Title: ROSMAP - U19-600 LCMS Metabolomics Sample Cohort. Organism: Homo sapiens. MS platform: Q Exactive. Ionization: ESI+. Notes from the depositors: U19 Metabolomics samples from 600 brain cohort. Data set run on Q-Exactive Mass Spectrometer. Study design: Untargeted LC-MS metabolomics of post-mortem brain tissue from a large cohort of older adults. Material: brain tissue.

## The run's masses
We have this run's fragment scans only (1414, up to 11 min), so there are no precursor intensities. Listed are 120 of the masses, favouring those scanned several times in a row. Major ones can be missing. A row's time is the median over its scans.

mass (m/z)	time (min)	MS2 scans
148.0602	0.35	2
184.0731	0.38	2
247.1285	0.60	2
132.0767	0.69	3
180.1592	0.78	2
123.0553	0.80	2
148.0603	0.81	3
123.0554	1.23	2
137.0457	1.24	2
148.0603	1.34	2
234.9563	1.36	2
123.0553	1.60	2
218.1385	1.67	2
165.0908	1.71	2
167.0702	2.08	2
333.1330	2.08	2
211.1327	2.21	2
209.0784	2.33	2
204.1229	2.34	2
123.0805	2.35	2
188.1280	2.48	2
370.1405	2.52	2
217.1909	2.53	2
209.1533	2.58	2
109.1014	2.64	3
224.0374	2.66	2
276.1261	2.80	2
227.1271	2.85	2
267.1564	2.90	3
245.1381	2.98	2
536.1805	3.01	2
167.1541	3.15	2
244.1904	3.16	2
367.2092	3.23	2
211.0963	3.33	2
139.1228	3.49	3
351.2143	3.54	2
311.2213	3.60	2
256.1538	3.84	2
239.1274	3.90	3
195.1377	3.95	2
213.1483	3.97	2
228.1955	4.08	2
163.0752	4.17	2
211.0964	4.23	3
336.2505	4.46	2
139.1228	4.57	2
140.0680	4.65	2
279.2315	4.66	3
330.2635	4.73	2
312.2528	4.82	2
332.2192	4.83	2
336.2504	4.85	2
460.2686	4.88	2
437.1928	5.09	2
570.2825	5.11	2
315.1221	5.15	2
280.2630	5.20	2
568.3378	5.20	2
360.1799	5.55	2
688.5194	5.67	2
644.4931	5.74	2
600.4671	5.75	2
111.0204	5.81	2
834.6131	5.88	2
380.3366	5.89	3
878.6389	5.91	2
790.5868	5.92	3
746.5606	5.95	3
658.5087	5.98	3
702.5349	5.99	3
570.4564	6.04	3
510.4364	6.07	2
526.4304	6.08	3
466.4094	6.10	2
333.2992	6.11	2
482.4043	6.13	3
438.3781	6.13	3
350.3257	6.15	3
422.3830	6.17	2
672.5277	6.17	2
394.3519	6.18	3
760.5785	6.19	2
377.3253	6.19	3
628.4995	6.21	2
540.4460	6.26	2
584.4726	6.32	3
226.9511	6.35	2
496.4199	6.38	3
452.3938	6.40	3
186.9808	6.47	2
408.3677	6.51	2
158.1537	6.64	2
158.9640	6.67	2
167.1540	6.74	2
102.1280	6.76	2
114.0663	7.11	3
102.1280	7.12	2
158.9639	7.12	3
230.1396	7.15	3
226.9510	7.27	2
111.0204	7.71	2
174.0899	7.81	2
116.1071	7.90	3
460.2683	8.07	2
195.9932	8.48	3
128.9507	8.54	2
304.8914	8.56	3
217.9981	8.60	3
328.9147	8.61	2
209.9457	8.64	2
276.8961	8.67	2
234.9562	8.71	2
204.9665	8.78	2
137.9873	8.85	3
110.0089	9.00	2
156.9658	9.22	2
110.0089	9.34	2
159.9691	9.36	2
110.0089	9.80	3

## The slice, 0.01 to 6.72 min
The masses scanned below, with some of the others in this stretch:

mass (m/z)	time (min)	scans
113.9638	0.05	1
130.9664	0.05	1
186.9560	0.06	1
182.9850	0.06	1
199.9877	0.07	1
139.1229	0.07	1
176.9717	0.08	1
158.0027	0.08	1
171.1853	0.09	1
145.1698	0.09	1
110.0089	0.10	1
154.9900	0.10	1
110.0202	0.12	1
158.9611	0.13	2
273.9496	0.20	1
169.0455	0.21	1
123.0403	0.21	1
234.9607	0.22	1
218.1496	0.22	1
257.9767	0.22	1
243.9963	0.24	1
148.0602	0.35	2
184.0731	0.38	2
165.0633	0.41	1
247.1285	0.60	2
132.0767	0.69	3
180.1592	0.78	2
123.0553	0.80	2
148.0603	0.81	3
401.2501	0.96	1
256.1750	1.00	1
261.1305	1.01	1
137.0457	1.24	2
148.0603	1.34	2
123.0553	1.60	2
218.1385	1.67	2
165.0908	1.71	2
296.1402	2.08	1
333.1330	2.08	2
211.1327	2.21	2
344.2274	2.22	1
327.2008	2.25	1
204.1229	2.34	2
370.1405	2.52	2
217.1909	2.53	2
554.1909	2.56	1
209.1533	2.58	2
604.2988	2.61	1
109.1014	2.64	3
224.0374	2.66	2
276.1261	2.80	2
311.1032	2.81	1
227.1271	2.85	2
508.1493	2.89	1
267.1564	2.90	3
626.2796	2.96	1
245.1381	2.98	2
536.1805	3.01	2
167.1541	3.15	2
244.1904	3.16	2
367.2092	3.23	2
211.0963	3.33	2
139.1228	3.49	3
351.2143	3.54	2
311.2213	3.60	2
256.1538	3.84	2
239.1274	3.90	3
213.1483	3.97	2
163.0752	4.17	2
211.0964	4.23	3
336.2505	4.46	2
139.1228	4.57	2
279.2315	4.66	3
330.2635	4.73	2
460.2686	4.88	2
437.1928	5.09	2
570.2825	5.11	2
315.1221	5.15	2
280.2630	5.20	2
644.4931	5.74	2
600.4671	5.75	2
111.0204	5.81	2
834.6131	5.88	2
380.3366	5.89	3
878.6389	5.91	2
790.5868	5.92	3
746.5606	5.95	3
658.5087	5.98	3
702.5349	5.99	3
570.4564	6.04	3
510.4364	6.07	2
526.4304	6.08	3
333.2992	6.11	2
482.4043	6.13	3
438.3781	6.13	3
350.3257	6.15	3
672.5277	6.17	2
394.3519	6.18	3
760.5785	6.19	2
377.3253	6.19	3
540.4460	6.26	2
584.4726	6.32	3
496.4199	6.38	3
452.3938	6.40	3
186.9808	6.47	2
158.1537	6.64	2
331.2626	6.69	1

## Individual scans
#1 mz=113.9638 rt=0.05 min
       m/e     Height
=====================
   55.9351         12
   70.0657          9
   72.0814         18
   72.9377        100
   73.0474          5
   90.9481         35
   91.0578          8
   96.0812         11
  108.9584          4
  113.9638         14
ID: Reads as iron adduct ion (FeC2H4NO+). (p = 0.97)

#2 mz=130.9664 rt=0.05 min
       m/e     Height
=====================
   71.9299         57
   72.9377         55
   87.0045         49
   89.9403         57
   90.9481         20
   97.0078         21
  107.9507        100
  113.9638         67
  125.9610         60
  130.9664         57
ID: Reads as iron adduct ion (FeC2H5NO2+). (p = 0.97)

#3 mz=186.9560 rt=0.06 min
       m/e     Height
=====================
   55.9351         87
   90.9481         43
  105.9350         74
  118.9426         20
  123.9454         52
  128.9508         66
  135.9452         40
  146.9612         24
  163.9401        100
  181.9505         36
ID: Reads as inorganic or metal-containing ion. (p = 0.80)

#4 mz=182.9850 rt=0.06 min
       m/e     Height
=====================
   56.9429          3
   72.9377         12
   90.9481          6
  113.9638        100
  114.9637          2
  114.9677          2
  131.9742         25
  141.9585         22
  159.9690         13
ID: Reads as inorganic or metal-containing ion. (p = 0.80)

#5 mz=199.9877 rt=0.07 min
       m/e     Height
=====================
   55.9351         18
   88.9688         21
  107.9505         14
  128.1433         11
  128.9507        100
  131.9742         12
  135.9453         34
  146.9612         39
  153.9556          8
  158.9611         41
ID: Reads as inorganic or metal-containing ion. (p = 0.80)

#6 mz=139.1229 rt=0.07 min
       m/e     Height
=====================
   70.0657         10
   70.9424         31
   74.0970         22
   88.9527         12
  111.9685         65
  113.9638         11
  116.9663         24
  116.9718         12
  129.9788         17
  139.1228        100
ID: Ion formula probably C8H15N2+. This ion alone may not settle the call. Some main peaks are unassigned, so the spectrum may be mixed.

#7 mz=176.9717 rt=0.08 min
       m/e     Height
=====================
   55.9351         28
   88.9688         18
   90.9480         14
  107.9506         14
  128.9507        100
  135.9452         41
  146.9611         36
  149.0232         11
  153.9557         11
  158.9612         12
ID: Reads as inorganic or metal-containing ion. (p = 0.80)

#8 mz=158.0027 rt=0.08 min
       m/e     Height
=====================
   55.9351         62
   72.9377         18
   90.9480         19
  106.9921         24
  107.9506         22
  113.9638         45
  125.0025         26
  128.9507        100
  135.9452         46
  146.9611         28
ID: Reads as inorganic or metal-containing ion. (p = 0.80)

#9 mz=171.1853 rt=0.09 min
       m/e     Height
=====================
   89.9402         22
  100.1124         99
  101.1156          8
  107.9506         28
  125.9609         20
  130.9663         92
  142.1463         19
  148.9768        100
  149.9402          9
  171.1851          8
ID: Composition C10H23N2+; not identified further. This scan alone may not settle the call. Some main peaks are unassigned, so the spectrum may be mixed.

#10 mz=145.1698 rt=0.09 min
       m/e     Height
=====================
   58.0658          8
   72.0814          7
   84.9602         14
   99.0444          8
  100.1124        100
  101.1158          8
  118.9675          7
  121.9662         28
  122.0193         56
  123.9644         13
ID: Likely formula C8H20N2 ([M+H]+, ion C8H21N2+).

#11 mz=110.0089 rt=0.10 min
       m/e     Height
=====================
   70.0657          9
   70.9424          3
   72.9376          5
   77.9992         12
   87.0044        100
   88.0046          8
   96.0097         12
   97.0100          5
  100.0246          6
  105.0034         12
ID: Reads as magnesium adduct ion (MgC3H4NO2+). (p = 0.94)

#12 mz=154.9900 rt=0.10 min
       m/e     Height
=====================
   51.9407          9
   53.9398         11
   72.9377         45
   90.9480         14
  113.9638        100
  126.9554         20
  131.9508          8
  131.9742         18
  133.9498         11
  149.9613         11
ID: Reads as inorganic or metal-containing ion. (p = 0.80)

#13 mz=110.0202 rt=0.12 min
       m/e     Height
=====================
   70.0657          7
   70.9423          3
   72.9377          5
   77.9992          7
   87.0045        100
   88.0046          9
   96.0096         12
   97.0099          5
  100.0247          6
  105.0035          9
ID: Reads as inorganic or metal-containing ion. (p = 0.91)

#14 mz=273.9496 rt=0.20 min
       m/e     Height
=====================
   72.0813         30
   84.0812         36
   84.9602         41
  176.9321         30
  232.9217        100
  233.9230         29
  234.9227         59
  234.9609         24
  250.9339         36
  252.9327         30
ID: Reads as inorganic or metal-containing ion. (p = 0.80)

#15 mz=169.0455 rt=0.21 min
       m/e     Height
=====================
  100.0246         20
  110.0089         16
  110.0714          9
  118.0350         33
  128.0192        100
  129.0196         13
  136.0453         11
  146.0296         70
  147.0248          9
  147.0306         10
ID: Reads as magnesium adduct ion (MgC5H9N2O3+). This scan alone may not settle the call. (p = 0.91)

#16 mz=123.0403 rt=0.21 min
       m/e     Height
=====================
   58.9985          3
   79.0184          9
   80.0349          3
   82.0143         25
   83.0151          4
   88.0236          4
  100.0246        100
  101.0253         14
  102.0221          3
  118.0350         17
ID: Reads as magnesium adduct ion (MgC4H7N2O+). (p = 0.89)

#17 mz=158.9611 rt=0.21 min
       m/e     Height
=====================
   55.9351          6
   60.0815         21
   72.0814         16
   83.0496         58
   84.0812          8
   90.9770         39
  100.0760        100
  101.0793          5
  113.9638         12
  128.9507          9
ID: Reads as inorganic or metal-containing ion. This scan alone may not settle the call. (p = 0.78)

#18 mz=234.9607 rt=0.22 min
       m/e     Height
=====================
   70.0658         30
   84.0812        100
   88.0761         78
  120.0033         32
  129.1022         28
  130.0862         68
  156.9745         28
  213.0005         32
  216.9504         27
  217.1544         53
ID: Precursor loses H2O to 216.9504.

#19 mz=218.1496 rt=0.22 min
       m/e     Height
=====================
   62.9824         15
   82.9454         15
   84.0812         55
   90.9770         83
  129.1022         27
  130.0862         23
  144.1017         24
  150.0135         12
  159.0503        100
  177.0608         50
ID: Composition C9H20N3O3+; not identified further. Some main peaks are unassigned, so the spectrum may be mixed.

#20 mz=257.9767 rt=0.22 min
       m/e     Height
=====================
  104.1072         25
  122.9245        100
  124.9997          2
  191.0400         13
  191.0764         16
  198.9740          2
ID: Reads as inorganic or metal-containing ion. This scan alone may not settle the call. (p = 0.78)

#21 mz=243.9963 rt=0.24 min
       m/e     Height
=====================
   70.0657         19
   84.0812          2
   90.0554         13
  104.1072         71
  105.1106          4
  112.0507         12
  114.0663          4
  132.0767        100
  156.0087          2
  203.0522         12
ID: No confident match or formula.

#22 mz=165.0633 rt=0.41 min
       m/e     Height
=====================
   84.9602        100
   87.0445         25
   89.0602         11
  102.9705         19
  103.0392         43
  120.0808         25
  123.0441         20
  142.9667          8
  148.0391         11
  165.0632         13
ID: Ion formula probably C6H10N2NaO2+. This ion alone may not settle the call. Some main peaks are unassigned, so the spectrum may be mixed.

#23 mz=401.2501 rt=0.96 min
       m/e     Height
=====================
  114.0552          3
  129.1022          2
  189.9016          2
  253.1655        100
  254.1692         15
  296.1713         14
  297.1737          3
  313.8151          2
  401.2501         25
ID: No annotation.

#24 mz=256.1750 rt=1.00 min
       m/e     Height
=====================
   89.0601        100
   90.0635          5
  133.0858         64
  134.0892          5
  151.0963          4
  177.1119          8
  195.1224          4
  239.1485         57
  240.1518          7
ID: Best structure, with high confidence: pentaethylene glycol, OCCOCCOCCOCCOCCO (C10H22O6, [M+NH4]+). (p = 0.91). Likely class: Organooxygen compounds.
Candidates for C10H22O6 [M+NH4]+, with the chance of each: pentaethylene glycol, OCCOCCOCCOCCOCCO, p=0.91 | something else, p=0.09
Assigned peaks: m/z 239.1485 C10H23O6+ loss of NH3 | m/z 177.1119 C8H17O4+ (*CCOCCOCCOCCO) | m/z 151.0963 C6H15O4+ (*OCCOCCOCCO) | m/z 133.0858 C6H13O3+ (*CCOCCOCCO) | m/z 89.0601 C4H9O2+ (*CCOCCO)

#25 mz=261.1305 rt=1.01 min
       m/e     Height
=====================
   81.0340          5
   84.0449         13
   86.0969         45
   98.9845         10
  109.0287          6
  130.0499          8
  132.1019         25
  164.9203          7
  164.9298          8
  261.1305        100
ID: Elutes with scan 24, and together they fit one molecule, C10H22O6, as [M+NH4]+ there and [M+Na]+ here. From this scan alone: Low-mass fragments fit 132.1019 C6H14NO2+, 81.0340 C5H5O+.

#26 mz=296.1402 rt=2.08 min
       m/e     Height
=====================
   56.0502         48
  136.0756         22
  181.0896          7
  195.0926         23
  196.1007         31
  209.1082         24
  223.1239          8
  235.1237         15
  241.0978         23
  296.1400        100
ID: [M+H]+ of C14H18FN3O3, probably NCC1CN(c2ccc(N3CCOCC3)c(F)c2)C(=O)O1. (p = 0.70).
Candidates for C14H18FN3O3 [M+H]+, with the chance of each: NCC1CN(c2ccc(N3CCOCC3)c(F)c2)C(=O)O1, p=0.70 | something else, p=0.30
Assigned peaks: m/z 296.1400 precursor | m/z 241.0978 C11H14FN2O3+ loss of C3H5N | m/z 235.1237 C13H16FN2O+ loss of CH3NO2 | m/z 223.1239 C12H16FN2O+ loss of C2H3NO2 | m/z 136.0756 C8H10NO+ | m/z 56.0502 C3H6N+

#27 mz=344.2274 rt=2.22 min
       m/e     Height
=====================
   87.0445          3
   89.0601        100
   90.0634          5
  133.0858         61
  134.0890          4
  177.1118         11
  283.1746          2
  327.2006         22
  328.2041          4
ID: Best structure, with high confidence: heptaethylene glycol, OCCOCCOCCOCCOCCOCCOCCO (C14H30O8, [M+NH4]+). (p = 0.96).
Candidates for C14H30O8 [M+NH4]+, with the chance of each: heptaethylene glycol, OCCOCCOCCOCCOCCOCCOCCO, p=0.96 | something else, p=0.04
Assigned peaks: m/z 177.1118 C8H17O4+ (*CCOCCOCCOCCO) | m/z 133.0858 C6H13O3+ (*CCOCCOCCO) | m/z 89.0601 C4H9O2+ (*CCOCCO)

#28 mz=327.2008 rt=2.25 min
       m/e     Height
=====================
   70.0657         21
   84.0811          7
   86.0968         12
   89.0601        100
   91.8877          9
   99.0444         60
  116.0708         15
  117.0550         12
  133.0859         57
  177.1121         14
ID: Elutes with scan 27, and together they fit one molecule, C14H30O8, as [M+NH4]+ there and [M+H]+ here. Going by this scan only: Low-mass fragments fit 133.0859 C6H13O3+, 117.0550 C5H9O3+, 116.0708 C5H10NO2+, 99.0444 C5H7O2+, 89.0601 C4H9O2+, 86.0968 C5H12N+, 84.0811 C5H10N+. Possible markers: 133.0859 (polyethylene glycol unit), 89.0601 (polyethylene glycol unit).

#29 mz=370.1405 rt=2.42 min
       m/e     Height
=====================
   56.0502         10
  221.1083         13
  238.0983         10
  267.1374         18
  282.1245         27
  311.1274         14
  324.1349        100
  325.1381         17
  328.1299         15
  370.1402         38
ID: Tentatively CC(=O)NCC1CN(c2ccc(N(CCO)CC(=O)O)c(F)c2)C(=O)O1 (C16H20FN3O6, [M+H]+). (p = 0.69).
Candidates for C16H20FN3O6 [M+H]+, with the chance of each: CC(=O)NCC1CN(c2ccc(N(CCO)CC(=O)O)c(F)c2)C(=O)O1, p=0.69 | something else, p=0.31
Assigned peaks: m/z 370.1402 precursor | m/z 328.1299 C14H19FN3O5+ loss of C2H2O | m/z 324.1349 C15H19FN3O4+ loss of CH2O2 | m/z 311.1274 C14H18FN3O4+• | m/z 267.1374 C13H18FN3O2+• | m/z 56.0502 C3H6N+

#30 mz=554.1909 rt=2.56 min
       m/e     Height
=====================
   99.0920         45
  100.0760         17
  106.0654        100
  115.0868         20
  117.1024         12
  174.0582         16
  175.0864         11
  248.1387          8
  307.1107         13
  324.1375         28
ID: Tentative formulas, best first: C23H32N5O9S+ 0.13. Low-mass fragments fit 117.1024 C5H13N2O+, 115.0868 C5H11N2O+, 106.0654 C7H8N+, 100.0760 C5H10NO+, 99.0920 C5H11N2+.

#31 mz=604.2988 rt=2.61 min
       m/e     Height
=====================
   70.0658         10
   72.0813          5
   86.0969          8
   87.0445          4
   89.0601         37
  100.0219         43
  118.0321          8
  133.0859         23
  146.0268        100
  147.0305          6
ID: Low-mass fragments fit 133.0859 C6H13O3+, 89.0601 C4H9O2+, 86.0969 C5H12N+. Possible markers: 133.0859 (polyethylene glycol unit), 89.0601 (polyethylene glycol unit).

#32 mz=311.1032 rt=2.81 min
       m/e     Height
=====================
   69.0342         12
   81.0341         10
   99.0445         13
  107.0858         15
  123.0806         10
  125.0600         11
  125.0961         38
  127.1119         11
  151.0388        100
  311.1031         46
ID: Tentative formulas, best first: C16H20ClO4+ 0.09. Low-mass fragments fit 151.0388 C8H7O3+, 127.1119 C8H15O+, 125.0961 C8H13O+, 125.0600 C7H9O2+, 123.0806 C8H11O+, 107.0858 C8H11+, 99.0445 C5H7O2+.

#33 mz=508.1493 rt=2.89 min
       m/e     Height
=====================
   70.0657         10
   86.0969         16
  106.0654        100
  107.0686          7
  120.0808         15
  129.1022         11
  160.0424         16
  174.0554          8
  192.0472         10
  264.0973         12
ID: Tentative formulas, best first: C21H26N5O8S+ 0.09. Low-mass fragments fit 129.1022 C6H13N2O+, 120.0808 C8H10N+, 106.0654 C7H8N+, 86.0969 C5H12N+. Possible markers: 120.0808 (phenylalanine immonium), 86.0969 (leucine or isoleucine immonium).

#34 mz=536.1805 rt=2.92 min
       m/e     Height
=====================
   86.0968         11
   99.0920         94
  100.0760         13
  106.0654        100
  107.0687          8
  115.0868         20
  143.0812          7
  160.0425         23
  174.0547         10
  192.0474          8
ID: Tentatively CCN(CCNC(=O)NC(C(=O)NC1C(=O)N2C1SC(C)(C)C2C(=O)O)c1ccccc1)C(=O)C(=O)O or a related isomer (C23H29N5O8S, [M+H]+). (p = 0.51).
Assigned peaks: m/z 192.0474 C10H10NOS+ | m/z 174.0547 C10H8NO2+ | m/z 160.0425 C6H10NO2S+ | m/z 143.0812 C6H11N2O2+ | m/z 115.0868 C5H11N2O+ | m/z 106.0654 C7H8N+ | m/z 100.0760 C5H10NO+ | m/z 99.0920 C5H11N2+ | m/z 86.0968 C5H12N+

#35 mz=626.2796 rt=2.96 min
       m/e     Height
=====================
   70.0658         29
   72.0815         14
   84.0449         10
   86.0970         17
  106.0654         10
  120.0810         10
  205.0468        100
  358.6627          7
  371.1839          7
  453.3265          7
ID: Composition C30H44NO13+; not identified further. This scan alone may not settle the call. Some main peaks are unassigned, so the spectrum may be mixed.

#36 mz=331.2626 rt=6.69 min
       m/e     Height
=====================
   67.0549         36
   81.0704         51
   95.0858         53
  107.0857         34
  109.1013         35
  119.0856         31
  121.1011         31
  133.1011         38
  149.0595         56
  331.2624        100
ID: A weak lead: FA 22:4;O, C22H36O3, [M+H-H2O]+. (p = 0.81).
Assigned peaks: m/z 331.2624 precursor | m/z 149.0595 C9H9O2+ | m/z 133.1011 C10H13+ | m/z 121.1011 C9H13+ | m/z 119.0856 C9H11+ | m/z 109.1013 C8H13+ | m/z 107.0857 C8H11+ | m/z 95.0858 C7H11+ | m/z 81.0704 C6H9+ | m/z 67.0549 C5H7+

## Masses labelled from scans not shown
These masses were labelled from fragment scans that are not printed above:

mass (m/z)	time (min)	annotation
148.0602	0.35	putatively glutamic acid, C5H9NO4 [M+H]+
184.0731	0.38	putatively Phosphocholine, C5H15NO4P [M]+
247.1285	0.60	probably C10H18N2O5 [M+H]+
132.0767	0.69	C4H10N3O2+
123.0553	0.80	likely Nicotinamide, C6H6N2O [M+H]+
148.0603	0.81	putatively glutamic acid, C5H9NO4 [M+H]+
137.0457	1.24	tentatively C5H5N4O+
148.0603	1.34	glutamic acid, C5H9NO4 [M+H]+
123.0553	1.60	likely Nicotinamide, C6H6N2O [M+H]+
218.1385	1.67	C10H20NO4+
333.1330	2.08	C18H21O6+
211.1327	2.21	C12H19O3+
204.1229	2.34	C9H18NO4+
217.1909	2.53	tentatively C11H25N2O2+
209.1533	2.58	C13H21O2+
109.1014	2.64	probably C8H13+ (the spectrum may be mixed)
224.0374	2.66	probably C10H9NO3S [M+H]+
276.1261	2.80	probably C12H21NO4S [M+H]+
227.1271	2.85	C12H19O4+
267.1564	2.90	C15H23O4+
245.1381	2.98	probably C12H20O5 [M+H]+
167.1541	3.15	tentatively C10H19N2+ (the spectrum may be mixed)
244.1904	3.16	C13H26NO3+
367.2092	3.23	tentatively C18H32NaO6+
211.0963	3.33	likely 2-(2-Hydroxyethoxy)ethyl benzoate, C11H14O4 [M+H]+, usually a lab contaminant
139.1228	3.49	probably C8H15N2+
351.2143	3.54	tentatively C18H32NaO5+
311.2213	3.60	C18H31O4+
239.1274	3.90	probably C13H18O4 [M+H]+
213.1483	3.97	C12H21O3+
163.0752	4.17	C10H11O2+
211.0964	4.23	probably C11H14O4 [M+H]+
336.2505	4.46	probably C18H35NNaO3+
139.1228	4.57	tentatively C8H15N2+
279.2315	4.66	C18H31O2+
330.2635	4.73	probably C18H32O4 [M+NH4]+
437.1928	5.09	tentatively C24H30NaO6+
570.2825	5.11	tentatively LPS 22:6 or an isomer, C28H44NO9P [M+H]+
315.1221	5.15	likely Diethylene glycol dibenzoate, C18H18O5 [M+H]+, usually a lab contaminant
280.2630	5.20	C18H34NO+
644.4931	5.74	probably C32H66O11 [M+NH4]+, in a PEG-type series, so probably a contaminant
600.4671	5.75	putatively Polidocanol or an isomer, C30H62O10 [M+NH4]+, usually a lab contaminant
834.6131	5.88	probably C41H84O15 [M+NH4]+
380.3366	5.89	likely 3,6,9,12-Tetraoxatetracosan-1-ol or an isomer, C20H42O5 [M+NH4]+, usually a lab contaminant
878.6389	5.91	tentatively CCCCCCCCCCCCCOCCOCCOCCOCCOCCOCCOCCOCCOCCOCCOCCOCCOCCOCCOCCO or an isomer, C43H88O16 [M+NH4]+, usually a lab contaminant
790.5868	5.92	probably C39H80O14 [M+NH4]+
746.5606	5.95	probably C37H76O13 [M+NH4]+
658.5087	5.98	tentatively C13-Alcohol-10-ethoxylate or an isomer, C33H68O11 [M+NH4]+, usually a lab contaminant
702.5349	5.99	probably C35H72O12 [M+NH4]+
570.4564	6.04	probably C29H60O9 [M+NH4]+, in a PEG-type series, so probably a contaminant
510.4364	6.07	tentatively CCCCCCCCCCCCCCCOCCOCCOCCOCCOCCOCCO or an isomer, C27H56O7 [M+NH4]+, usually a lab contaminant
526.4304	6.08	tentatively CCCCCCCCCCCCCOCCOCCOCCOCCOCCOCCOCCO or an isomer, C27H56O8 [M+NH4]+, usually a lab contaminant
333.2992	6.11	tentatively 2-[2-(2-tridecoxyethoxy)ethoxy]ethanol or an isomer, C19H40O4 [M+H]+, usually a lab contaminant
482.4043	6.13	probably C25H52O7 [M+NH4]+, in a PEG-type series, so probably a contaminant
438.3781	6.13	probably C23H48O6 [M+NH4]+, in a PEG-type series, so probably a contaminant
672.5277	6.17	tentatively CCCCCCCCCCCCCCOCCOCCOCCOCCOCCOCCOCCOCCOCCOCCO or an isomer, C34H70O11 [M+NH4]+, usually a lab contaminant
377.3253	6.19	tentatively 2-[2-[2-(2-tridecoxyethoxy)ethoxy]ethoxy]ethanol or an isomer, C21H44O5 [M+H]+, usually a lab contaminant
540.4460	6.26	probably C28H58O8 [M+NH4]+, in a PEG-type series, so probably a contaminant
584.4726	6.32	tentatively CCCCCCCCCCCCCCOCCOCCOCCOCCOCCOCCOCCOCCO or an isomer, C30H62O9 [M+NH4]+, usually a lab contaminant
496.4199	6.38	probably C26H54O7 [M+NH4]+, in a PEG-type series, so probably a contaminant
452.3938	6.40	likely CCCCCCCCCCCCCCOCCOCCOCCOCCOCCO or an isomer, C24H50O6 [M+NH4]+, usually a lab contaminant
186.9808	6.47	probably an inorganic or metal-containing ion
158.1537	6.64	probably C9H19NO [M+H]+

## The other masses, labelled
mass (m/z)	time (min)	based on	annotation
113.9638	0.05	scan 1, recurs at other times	probably an iron adduct ion (perhaps background, or a peak's tail)
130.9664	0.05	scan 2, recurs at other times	probably an iron adduct ion (perhaps background, or a peak's tail)
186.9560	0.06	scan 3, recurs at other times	probably an inorganic or metal-containing ion (perhaps background, or a peak's tail)
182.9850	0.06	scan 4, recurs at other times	probably an inorganic or metal-containing ion (perhaps background, or a peak's tail)
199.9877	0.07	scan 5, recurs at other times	probably an inorganic or metal-containing ion (perhaps background, or a peak's tail)
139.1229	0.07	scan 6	tentatively C8H15N2+ (the spectrum may be mixed)
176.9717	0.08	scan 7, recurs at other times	probably an inorganic or metal-containing ion (perhaps background, or a peak's tail)
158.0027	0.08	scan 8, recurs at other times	probably an inorganic or metal-containing ion (perhaps background, or a peak's tail)
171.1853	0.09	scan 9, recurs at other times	probably C10H23N2+ (the spectrum may be mixed) (perhaps background, or a peak's tail)
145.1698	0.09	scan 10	probably C8H20N2 [M+H]+
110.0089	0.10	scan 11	probably a magnesium adduct ion
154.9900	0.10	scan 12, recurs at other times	probably an inorganic or metal-containing ion (perhaps background, or a peak's tail)
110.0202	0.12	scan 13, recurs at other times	probably an inorganic or metal-containing ion (perhaps background, or a peak's tail)
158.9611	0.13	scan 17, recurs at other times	probably an inorganic or metal-containing ion (perhaps background, or a peak's tail)
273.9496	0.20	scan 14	probably an inorganic or metal-containing ion
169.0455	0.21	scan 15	probably a magnesium adduct ion
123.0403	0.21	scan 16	probably a magnesium adduct ion
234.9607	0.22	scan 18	unassigned
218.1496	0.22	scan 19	probably C9H20N3O3+ (the spectrum may be mixed)
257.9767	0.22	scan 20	probably an inorganic or metal-containing ion
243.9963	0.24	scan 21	unassigned
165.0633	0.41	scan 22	tentatively C6H10N2NaO2+ (the spectrum may be mixed)
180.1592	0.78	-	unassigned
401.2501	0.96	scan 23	unassigned
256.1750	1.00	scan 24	pentaethylene glycol, C10H22O6 [M+NH4]+, usually a lab contaminant
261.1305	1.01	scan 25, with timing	probably [M+Na]+ of the molecule that gives 256.1750 (pentaethylene glycol), usually a lab contaminant
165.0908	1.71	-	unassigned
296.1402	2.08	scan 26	likely NCC1CN(c2ccc(N3CCOCC3)c(F)c2)C(=O)O1, C14H18FN3O3 [M+H]+
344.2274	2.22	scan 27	heptaethylene glycol, C14H30O8 [M+NH4]+, usually a lab contaminant
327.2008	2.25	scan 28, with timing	probably [M+H]+ of the molecule that gives 344.2274 (heptaethylene glycol), usually a lab contaminant
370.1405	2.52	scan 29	tentatively CC(=O)NCC1CN(c2ccc(N(CCO)CC(=O)O)c(F)c2)C(=O)O1, C16H20FN3O6 [M+H]+
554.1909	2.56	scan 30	unassigned
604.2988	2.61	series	probably an ethoxylated polymer, in a series with steps of C2H4O
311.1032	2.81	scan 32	unassigned
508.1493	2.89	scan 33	unassigned
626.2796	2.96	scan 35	probably C30H44NO13+ (the spectrum may be mixed)
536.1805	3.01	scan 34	tentatively CCN(CCNC(=O)NC(C(=O)NC1C(=O)N2C1SC(C)(C)C2C(=O)O)c1ccccc1)C(=O)C(=O)O or an isomer, C23H29N5O8S [M+H]+
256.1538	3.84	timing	probably [M+NH4]+ of the molecule that gives 239.1274 (C13H18O4)
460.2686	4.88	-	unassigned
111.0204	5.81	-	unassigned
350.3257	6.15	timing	probably [M+NH4]+ of the molecule that gives 333.2992 (tentatively 2-[2-(2-tridecoxyethoxy)ethoxy]ethanol or an isomer), usually a lab contaminant
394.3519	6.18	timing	probably [M+NH4]+ of the molecule that gives 377.3253 (C21H44O5), usually a lab contaminant
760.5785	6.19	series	probably an ethoxylated polymer, in a series with steps of C2H4O
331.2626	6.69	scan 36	tentatively FA 22:4;O, C22H36O3 [M+H-H2O]+

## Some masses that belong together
- At 1.00 min, 2 masses probably come from one molecule, pentaethylene glycol (C10H22O6), usually a lab contaminant: 256.1750 [M+NH4]+ and 261.1305 [M+Na]+.
- At 2.22 min, 2 masses probably come from one molecule, heptaethylene glycol (C14H30O8), usually a lab contaminant: 344.2274 [M+NH4]+ and 327.2008 [M+H]+.
- At 3.90 min, 2 masses probably come from one molecule, C13H18O4: 239.1274 [M+H]+ and 256.1538 [M+NH4]+.
- At 6.11 min, 2 masses probably come from one molecule, tentatively 2-[2-(2-tridecoxyethoxy)ethoxy]ethanol or an isomer (C19H40O4), usually a lab contaminant: 333.2992 [M+H]+ and 350.3257 [M+NH4]+.
- At 6.19 min, 2 masses probably come from one molecule, tentatively 2-[2-[2-(2-tridecoxyethoxy)ethoxy]ethoxy]ethanol or an isomer (C21H44O5), usually a lab contaminant: 377.3253 [M+H]+ and 394.3519 [M+NH4]+.